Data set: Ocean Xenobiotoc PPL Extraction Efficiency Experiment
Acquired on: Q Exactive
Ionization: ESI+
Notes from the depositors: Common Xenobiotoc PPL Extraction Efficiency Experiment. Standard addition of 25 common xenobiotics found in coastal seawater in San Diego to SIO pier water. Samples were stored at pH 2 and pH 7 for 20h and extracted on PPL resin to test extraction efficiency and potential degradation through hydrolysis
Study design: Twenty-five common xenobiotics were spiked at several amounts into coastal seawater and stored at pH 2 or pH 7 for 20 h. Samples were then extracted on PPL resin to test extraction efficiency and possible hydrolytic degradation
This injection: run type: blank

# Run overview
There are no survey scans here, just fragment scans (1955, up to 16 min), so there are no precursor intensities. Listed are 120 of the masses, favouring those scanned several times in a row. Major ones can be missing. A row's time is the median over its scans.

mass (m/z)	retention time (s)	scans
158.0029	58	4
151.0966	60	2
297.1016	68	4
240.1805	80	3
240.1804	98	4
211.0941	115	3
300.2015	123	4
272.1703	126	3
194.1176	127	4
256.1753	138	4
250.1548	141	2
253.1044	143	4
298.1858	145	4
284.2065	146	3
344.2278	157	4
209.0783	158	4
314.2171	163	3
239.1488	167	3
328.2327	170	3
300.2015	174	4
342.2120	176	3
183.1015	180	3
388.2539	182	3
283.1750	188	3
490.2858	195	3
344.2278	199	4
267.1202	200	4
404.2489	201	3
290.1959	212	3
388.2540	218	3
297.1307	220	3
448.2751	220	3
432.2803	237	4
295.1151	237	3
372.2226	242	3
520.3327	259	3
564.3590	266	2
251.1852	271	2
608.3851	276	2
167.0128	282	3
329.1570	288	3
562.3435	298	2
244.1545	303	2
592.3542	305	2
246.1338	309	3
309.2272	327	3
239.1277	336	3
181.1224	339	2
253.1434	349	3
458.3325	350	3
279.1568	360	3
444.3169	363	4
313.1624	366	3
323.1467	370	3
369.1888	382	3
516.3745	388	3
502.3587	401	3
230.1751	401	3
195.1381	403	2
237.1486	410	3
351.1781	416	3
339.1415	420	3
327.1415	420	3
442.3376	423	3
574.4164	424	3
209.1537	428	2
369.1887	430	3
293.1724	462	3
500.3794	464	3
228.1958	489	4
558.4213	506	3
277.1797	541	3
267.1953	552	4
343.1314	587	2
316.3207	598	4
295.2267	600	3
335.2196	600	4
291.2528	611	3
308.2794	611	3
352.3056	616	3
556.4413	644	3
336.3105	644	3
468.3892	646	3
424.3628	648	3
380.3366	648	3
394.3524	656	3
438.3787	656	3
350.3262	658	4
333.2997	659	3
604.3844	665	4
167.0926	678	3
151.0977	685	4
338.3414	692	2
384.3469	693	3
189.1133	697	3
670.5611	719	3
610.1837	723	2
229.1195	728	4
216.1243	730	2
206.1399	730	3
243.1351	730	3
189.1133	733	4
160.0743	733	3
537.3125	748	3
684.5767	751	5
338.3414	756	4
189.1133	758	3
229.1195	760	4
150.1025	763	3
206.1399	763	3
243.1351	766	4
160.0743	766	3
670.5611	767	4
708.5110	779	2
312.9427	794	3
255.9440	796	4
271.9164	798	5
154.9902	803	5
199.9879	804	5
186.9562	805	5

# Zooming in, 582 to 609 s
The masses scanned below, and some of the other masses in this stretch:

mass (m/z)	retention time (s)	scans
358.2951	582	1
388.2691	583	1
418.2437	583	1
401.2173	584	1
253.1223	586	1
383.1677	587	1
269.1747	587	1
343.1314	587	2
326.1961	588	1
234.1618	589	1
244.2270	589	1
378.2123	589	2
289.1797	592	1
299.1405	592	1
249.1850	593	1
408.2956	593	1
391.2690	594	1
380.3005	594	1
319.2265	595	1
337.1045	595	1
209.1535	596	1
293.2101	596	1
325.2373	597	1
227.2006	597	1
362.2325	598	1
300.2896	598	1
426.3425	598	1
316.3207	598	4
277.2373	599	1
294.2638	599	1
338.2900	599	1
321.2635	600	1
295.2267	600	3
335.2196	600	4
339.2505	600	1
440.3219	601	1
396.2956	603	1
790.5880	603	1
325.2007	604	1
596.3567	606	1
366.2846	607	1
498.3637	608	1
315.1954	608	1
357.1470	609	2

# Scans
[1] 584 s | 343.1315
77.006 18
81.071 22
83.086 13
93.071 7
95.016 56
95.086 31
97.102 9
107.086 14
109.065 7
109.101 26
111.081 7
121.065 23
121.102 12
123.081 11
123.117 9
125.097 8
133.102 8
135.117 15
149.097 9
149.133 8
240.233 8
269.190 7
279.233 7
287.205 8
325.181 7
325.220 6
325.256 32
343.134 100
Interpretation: Small ions: 149.133 C11H17+, 149.097 C10H13O+, 135.117 C10H15+, 133.102 C10H13+, 125.097 C8H13O+, 123.117 C9H15+, 121.102 C9H13+, 121.065 C8H9O+, 111.081 C7H11O+, 109.101 C8H13+, 109.065 C7H9O+, 107.086 C8H11+, 97.102 C7H13+, 95.086 C7H11+, 93.071 C7H9+, 83.086 C6H11+, 81.071 C6H9+. Formula: undetermined. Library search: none.

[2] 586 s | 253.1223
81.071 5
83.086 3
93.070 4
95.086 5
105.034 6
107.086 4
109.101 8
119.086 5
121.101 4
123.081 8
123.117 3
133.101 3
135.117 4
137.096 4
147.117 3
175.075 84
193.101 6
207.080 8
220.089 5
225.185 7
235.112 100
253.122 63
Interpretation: Ion C17H17O2+, likely [M+H]+ of C17H16O2; structure open. Confidence 0.95.
Peak assignments: m/z 81.071 C6H9+; m/z 95.086 C7H11+; m/z 105.034 C7H5O+; m/z 107.086 C8H11+; m/z 119.086 C9H11+; m/z 175.075 C11H11O2+ (C6H6 lost); m/z 193.101 C15H13+ (C2H4O2 lost); m/z 207.080 C15H11O+ (C2H6O lost); m/z 235.112 C17H15O+ (H2O lost); m/z 253.122 C17H17O2+ (precursor)

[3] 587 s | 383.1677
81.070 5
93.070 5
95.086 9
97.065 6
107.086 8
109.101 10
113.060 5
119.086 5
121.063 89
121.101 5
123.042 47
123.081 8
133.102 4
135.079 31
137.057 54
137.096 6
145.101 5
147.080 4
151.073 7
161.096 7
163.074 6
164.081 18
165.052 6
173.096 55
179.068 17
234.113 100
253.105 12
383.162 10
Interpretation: Ion C17H28NaO8+, likely [M+Na]+ of C17H28O8; structure open. Confidence 0.82.
Peak assignments: m/z 81.070 C6H9+; m/z 93.070 C7H9+; m/z 95.086 C7H11+; m/z 97.065 C6H9O+; m/z 107.086 C8H11+; m/z 109.101 C8H13+; m/z 113.060 C6H9O2+; m/z 119.086 C9H11+; m/z 121.063 C6H10NaO+; m/z 121.101 C9H13+; m/z 123.042 C5H8NaO2+; m/z 133.102 C10H13+; m/z 135.079 C7H12NaO+; m/z 137.057 C6H10NaO2+; m/z 137.096 C9H13O+; m/z 145.101 C11H13+; m/z 147.080 C10H11O+; m/z 151.073 C7H12NaO2+; m/z 161.096 C11H13O+; m/z 163.074 C8H12NaO2+; m/z 165.052 C7H10NaO3+; m/z 173.096 C12H13O+; m/z 179.068 C8H12NaO3+; m/z 253.105 C11H18NaO5+

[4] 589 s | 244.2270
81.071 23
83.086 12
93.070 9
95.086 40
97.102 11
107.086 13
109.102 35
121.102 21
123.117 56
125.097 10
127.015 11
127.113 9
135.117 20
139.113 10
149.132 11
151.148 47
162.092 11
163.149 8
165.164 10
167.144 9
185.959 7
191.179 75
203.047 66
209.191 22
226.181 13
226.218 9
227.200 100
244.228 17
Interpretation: Ion C14H30NO2+, likely [M+NH4]+ of C14H26O2; structure open. Confidence 0.93.
Peak assignments: m/z 81.071 C6H9+; m/z 83.086 C6H11+; m/z 93.070 C7H9+; m/z 95.086 C7H11+; m/z 97.102 C7H13+; m/z 107.086 C8H11+; m/z 109.102 C8H13+; m/z 121.102 C9H13+; m/z 123.117 C9H15+; m/z 125.097 C8H13O+; m/z 127.113 C8H15O+; m/z 149.132 C11H17+; m/z 151.148 C11H19+; m/z 163.149 C12H19+; m/z 165.164 C12H21+; m/z 167.144 C11H19O+; m/z 191.179 C14H23+ (2 H2O + NH3 lost); m/z 209.191 C14H25O+ (H2O + NH3 lost); m/z 226.218 C14H28NO+ (H2O lost); m/z 227.200 C14H27O2+ (NH3 lost); m/z 244.228 C14H30NO2+ (precursor)

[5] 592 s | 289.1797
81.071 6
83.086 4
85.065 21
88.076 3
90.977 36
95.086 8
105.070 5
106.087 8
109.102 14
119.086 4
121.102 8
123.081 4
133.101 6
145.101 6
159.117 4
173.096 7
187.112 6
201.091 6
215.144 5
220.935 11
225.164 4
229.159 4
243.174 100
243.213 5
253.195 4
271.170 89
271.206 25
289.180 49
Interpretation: The ion is C18H25O3+. Possibly formed in the source. Confidence 0.90.
Peak assignments: m/z 81.071 C6H9+; m/z 83.086 C6H11+; m/z 85.065 C5H9O+; m/z 95.086 C7H11+; m/z 105.070 C8H9+; m/z 109.102 C8H13+; m/z 121.102 C9H13+; m/z 133.101 C10H13+; m/z 145.101 C11H13+; m/z 159.117 C12H15+; m/z 173.096 C12H13O+; m/z 187.112 C13H15O+; m/z 201.091 C13H13O2+ (C5H12O lost); m/z 215.144 C15H19O+ (C3H6O2 lost); m/z 229.159 C16H21O+ (C2H4O2 lost); m/z 243.174 C17H23O+ (CH2O2 lost); m/z 271.170 C18H23O2+ (H2O lost); m/z 289.180 C18H25O3+ (precursor)

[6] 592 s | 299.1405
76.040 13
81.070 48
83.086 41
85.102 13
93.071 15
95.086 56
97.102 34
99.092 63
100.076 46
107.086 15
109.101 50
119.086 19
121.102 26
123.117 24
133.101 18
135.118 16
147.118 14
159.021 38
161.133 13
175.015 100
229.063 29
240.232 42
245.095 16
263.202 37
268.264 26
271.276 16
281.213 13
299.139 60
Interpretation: Small ions: 161.133 C12H17+, 147.118 C11H15+, 135.118 C10H15+, 133.101 C10H13+, 123.117 C9H15+, 121.102 C9H13+, 119.086 C9H11+, 109.101 C8H13+, 107.086 C8H11+, 100.076 C5H10NO+, 99.092 C5H11N2+, 97.102 C7H13+, 95.086 C7H11+, 93.071 C7H9+, 85.102 C6H13+, 83.086 C6H11+, 81.070 C6H9+, 76.040 C2H6NO2+. Formula: undetermined. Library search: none.

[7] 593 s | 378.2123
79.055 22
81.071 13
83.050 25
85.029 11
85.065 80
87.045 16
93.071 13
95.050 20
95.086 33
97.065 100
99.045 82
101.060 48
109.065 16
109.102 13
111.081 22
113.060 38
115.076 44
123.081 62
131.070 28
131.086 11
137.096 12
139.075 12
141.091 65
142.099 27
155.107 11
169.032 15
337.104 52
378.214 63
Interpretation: Elutes with scan 3, and together they fit one molecule, C17H28O8, as [M+Na]+ there and [M+NH4]+ here. That would make the ion C17H32NO8+.
Peak assignments: m/z 79.055 C6H7+; m/z 81.071 C6H9+; m/z 83.050 C5H7O+; m/z 85.029 C4H5O2+; m/z 85.065 C5H9O+; m/z 87.045 C4H7O2+; m/z 93.071 C7H9+; m/z 95.050 C6H7O+; m/z 95.086 C7H11+; m/z 97.065 C6H9O+; m/z 99.045 C5H7O2+; m/z 101.060 C5H9O2+; m/z 109.065 C7H9O+; m/z 109.102 C8H13+; m/z 111.081 C7H11O+; m/z 113.060 C6H9O2+; m/z 115.076 C6H11O2+; m/z 131.070 C6H11O3+; m/z 131.086 C10H11+; m/z 137.096 C9H13O+; m/z 139.075 C8H11O2+; m/z 141.091 C8H13O2+; m/z 155.107 C9H15O2+; m/z 378.214 C17H32NO8+ (precursor)
Structure candidates for C17H28O8 [M+NH4]+, most likely first: C(OCC(COCC1CO1)(COCC1CO1)COCC1CO1)C1CO1 0.23; none of these 0.77

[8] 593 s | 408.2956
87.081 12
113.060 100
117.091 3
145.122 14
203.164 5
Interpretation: Ion C20H42NO7+, likely [M+NH4]+ of C20H38O7; structure open. Confidence 0.98.
Peak assignments: m/z 87.081 C5H11O+; m/z 113.060 C6H9O2+; m/z 145.122 C8H17O2+; m/z 203.164 C11H23O3+

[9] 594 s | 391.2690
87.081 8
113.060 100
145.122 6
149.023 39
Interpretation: Comes out with scan 8, and the two masses fit one molecule, C20H38O7, as [M+NH4]+ there and [M+H]+ here. The ion is then C20H39O7+.
Peak assignments: m/z 87.081 C5H11O+; m/z 113.060 C6H9O2+; m/z 145.122 C8H17O2+; m/z 149.023 C8H5O3+

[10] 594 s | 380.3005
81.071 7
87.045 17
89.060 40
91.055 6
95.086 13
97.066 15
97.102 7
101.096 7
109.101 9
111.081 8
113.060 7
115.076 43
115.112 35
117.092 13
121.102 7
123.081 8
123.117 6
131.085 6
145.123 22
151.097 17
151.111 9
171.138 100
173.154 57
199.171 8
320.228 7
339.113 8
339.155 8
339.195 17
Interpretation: Ion C19H42NO6+, likely [M+NH4]+ of C19H38O6; structure open. Confidence 0.86.
Peak assignments: m/z 81.071 C6H9+; m/z 87.045 C4H7O2+; m/z 89.060 C4H9O2+; m/z 91.055 C7H7+; m/z 95.086 C7H11+; m/z 97.066 C6H9O+; m/z 97.102 C7H13+; m/z 101.096 C6H13O+; m/z 109.101 C8H13+; m/z 111.081 C7H11O+; m/z 113.060 C6H9O2+; m/z 115.076 C6H11O2+; m/z 115.112 C7H15O+; m/z 117.092 C6H13O2+; m/z 121.102 C9H13+; m/z 123.117 C9H15+; m/z 131.085 C10H11+; m/z 145.123 C8H17O2+; m/z 151.097 C6H15O4+; m/z 171.138 C10H19O2+; m/z 173.154 C10H21O2+

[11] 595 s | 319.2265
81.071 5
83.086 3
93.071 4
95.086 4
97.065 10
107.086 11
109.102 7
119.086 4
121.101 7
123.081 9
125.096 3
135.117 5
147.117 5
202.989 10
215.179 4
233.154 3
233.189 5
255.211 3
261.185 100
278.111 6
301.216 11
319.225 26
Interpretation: The ion is C20H31O3+. Confidence 1.00.
Peak assignments: m/z 81.071 C6H9+; m/z 95.086 C7H11+; m/z 97.065 C6H9O+; m/z 107.086 C8H11+; m/z 109.102 C8H13+; m/z 119.086 C9H11+; m/z 121.101 C9H13+; m/z 135.117 C10H15+; m/z 147.117 C11H15+; m/z 261.185 C17H25O2+ (C3H6O lost); m/z 319.225 C20H31O3+ (precursor)

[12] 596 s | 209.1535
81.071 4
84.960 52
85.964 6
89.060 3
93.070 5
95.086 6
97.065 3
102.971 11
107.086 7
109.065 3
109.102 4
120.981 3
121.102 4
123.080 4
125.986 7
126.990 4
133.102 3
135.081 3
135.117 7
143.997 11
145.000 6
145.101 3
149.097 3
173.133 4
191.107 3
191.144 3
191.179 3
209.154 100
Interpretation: The ion is C13H21O2+. This scan alone may not settle the call.

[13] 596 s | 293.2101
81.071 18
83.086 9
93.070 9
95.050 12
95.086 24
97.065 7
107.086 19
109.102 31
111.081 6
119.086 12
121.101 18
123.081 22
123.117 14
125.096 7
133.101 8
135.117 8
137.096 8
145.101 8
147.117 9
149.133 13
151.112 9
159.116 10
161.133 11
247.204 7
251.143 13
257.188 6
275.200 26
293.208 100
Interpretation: Losses from the precursor: H2O to 275.200. Small ions: 161.133 C12H17+, 149.133 C11H17+, 145.101 C11H13+, 133.101 C10H13+, 123.117 C9H15+, 121.101 C9H13+, 119.086 C9H11+, 111.081 C7H11O+, 109.102 C8H13+, 107.086 C8H11+, 97.065 C6H9O+, 95.086 C7H11+, 95.050 C6H7O+, 93.070 C7H9+, 83.086 C6H11+, 81.071 C6H9+. Formula: undetermined. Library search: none.

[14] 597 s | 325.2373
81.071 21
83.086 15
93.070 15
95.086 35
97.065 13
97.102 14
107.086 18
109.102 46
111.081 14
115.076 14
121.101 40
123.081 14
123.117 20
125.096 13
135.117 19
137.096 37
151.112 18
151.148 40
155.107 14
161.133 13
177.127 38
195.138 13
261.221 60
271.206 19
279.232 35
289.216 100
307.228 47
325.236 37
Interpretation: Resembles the [M+H-H2O]+ spectrum of FA 18:2;O3 (m/z 311.2217); the precursor differs by +CH2. Ion formula C19H33O4+. The formula is firmer than the structure.
Peak assignments: m/z 81.071 C6H9+; m/z 83.086 C6H11+; m/z 93.070 C7H9+; m/z 95.086 C7H11+; m/z 97.065 C6H9O+; m/z 97.102 C7H13+; m/z 107.086 C8H11+; m/z 109.102 C8H13+; m/z 111.081 C7H11O+; m/z 121.101 C9H13+; m/z 123.117 C9H15+; m/z 125.096 C8H13O+; m/z 135.117 C10H15+; m/z 137.096 C9H13O+; m/z 151.112 C10H15O+; m/z 161.133 C12H17+; m/z 177.127 C12H17O+; m/z 195.138 C12H19O2+; m/z 271.206 C19H27O+ (3 H2O lost); m/z 289.216 C19H29O2+ (2 H2O lost); m/z 307.228 C19H31O3+ (H2O lost); m/z 325.236 C19H33O4+ (precursor)

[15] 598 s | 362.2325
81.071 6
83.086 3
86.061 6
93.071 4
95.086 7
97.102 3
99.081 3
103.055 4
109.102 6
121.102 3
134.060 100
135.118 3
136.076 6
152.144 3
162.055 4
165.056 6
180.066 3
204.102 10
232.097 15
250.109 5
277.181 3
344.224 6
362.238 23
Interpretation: The ion is C21H32NO4+. Confidence 0.99.
Peak assignments: m/z 81.071 C6H9+; m/z 86.061 C4H8NO+; m/z 95.086 C7H11+; m/z 109.102 C8H13+; m/z 134.060 C8H8NO+; m/z 136.076 C8H10NO+; m/z 165.056 C9H9O3+; m/z 204.102 C12H14NO2+; m/z 232.097 C13H14NO3+; m/z 250.109 C13H16NO4+; m/z 344.224 C21H30NO3+ (H2O lost); m/z 362.238 C21H32NO4+ (precursor)

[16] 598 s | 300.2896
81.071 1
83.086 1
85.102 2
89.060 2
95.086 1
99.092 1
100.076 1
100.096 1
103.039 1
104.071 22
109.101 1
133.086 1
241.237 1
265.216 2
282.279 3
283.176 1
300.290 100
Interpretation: Ion C18H38NO2+, likely [M+H]+ of C18H37NO2; structure open. Confidence 0.72.
Peak assignments: m/z 85.102 C6H13+; m/z 100.076 C5H10NO+; m/z 104.071 C4H10NO2+; m/z 109.101 C8H13+; m/z 282.279 C18H36NO+ (H2O lost); m/z 300.290 C18H38NO2+ (precursor)

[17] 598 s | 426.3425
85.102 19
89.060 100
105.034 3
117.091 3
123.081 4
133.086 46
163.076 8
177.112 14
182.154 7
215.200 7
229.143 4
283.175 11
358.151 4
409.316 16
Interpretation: Ion C21H48NO7+, likely [M+NH4]+ of C21H44O7; structure open. Confidence 0.97.
Peak assignments: m/z 85.102 C6H13+; m/z 89.060 C4H9O2+; m/z 133.086 C6H13O3+; m/z 163.076 C10H11O2+; m/z 177.112 C8H17O4+; m/z 182.154 C11H20NO+; m/z 215.200 C13H27O2+; m/z 229.143 C12H21O4+; m/z 283.175 C12H27O7+; m/z 409.316 C21H45O7+ (NH3 lost)
Structure candidates for C21H44O7 [M+NH4]+, most likely first: CCCCCCCCCOCCOCCOCCOCCOCCOCCO 0.49; none of these 0.51

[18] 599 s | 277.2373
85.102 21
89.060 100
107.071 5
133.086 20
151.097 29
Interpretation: The ion is C15H33O4+. Confidence 1.00.
Peak assignments: m/z 85.102 C6H13+; m/z 107.071 C4H11O3+; m/z 151.097 C6H15O4+

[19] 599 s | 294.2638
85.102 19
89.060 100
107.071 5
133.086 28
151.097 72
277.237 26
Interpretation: Ion C15H36NO4+, likely [M+NH4]+ of C15H32O4; structure open. Confidence 0.99.
Peak assignments: m/z 85.102 C6H13+; m/z 107.071 C4H11O3+; m/z 151.097 C6H15O4+; m/z 277.237 C15H33O4+ (NH3 lost)
Structure candidates for C15H32O4 [M+NH4]+, most likely first: 2-[2-(2-nonoxyethoxy)ethoxy]ethanol, CCCCCCCCCOCCOCCOCCO 0.45; 2-[2-[2-(7-methyloctoxy)ethoxy]ethoxy]ethanol, CC(C)CCCCCCOCCOCCOCCO 0.04; none of these 0.51

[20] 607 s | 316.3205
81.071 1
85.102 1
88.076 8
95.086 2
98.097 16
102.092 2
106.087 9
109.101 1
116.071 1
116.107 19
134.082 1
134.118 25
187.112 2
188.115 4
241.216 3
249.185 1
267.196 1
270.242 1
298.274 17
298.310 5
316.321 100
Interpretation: The ion is C19H42NO2+. Confidence 1.00.
Peak assignments: m/z 81.071 C6H9+; m/z 85.102 C6H13+; m/z 95.086 C7H11+; m/z 298.310 C19H40NO+ (H2O lost); m/z 316.321 C19H42NO2+ (precursor)

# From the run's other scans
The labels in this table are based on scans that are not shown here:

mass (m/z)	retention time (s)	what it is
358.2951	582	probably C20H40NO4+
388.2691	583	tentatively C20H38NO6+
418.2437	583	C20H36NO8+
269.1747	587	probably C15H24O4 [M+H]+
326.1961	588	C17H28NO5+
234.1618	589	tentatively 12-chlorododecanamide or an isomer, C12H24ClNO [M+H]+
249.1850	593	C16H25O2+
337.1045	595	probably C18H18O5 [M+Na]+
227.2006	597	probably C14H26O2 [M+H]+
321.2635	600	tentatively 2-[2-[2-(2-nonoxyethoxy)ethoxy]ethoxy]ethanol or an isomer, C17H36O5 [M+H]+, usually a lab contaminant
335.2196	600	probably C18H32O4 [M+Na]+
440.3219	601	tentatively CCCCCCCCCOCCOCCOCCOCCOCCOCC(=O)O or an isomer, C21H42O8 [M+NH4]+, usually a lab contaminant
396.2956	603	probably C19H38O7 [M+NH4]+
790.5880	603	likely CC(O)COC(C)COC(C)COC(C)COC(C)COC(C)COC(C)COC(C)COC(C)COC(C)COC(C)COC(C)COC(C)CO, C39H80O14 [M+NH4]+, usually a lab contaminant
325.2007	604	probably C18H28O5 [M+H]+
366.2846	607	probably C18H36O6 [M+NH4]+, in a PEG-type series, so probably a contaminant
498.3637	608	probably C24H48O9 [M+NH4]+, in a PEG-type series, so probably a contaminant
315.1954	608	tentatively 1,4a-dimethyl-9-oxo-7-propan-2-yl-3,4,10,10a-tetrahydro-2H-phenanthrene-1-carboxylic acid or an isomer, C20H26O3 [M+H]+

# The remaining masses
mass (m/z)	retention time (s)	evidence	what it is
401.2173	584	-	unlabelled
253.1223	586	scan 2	probably C17H16O2 [M+H]+
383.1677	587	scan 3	probably C17H28O8 [M+Na]+
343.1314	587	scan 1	unlabelled
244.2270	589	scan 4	probably C14H26O2 [M+NH4]+
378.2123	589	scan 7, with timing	probably [M+NH4]+ of the molecule that gives 383.1677 (C17H28O8)
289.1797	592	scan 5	probably C18H25O3+
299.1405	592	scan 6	unlabelled
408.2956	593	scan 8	probably C20H38O7 [M+NH4]+
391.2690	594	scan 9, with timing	probably [M+H]+ of the molecule that gives 408.2956 (C20H38O7)
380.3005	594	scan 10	probably C19H38O6 [M+NH4]+
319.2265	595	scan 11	C20H31O3+
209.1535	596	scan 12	probably C13H21O2+
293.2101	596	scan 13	unlabelled
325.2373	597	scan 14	C19H33O4+
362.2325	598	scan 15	C21H32NO4+
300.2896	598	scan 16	probably C18H37NO2 [M+H]+
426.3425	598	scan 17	probably C21H44O7 [M+NH4]+
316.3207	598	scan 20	C19H42NO2+
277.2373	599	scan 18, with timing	probably [M+H]+ of the molecule that gives 294.2638 (C15H32O4)
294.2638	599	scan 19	probably C15H32O4 [M+NH4]+
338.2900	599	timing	probably [M+NH4]+ of the molecule that gives 321.2635 (C17H36O5), usually a lab contaminant
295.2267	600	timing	probably [M+H-H2O]+ of the molecule that gives 335.2196 (C18H32O4)
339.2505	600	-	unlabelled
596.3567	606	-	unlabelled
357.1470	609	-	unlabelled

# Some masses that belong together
- At 587 s, 2 masses probably come from one molecule, C17H28O8: 383.1677 [M+Na]+ and 378.2123 [M+NH4]+.
- At 593 s, 2 masses probably come from one molecule, C20H38O7: 408.2956 [M+NH4]+ and 391.2690 [M+H]+.
- At 599 s, 2 masses probably come from one molecule, C15H32O4: 294.2638 [M+NH4]+ and 277.2373 [M+H]+.
- At 600 s, 2 masses probably come from one molecule, tentatively 2-[2-[2-(2-nonoxyethoxy)ethoxy]ethoxy]ethanol or an isomer (C17H36O5), usually a lab contaminant: 321.2635 [M+H]+ and 338.2900 [M+NH4]+.
- At 600 s, 2 masses probably come from one molecule, C18H32O4: 335.2196 [M+Na]+ and 295.2267 [M+H-H2O]+.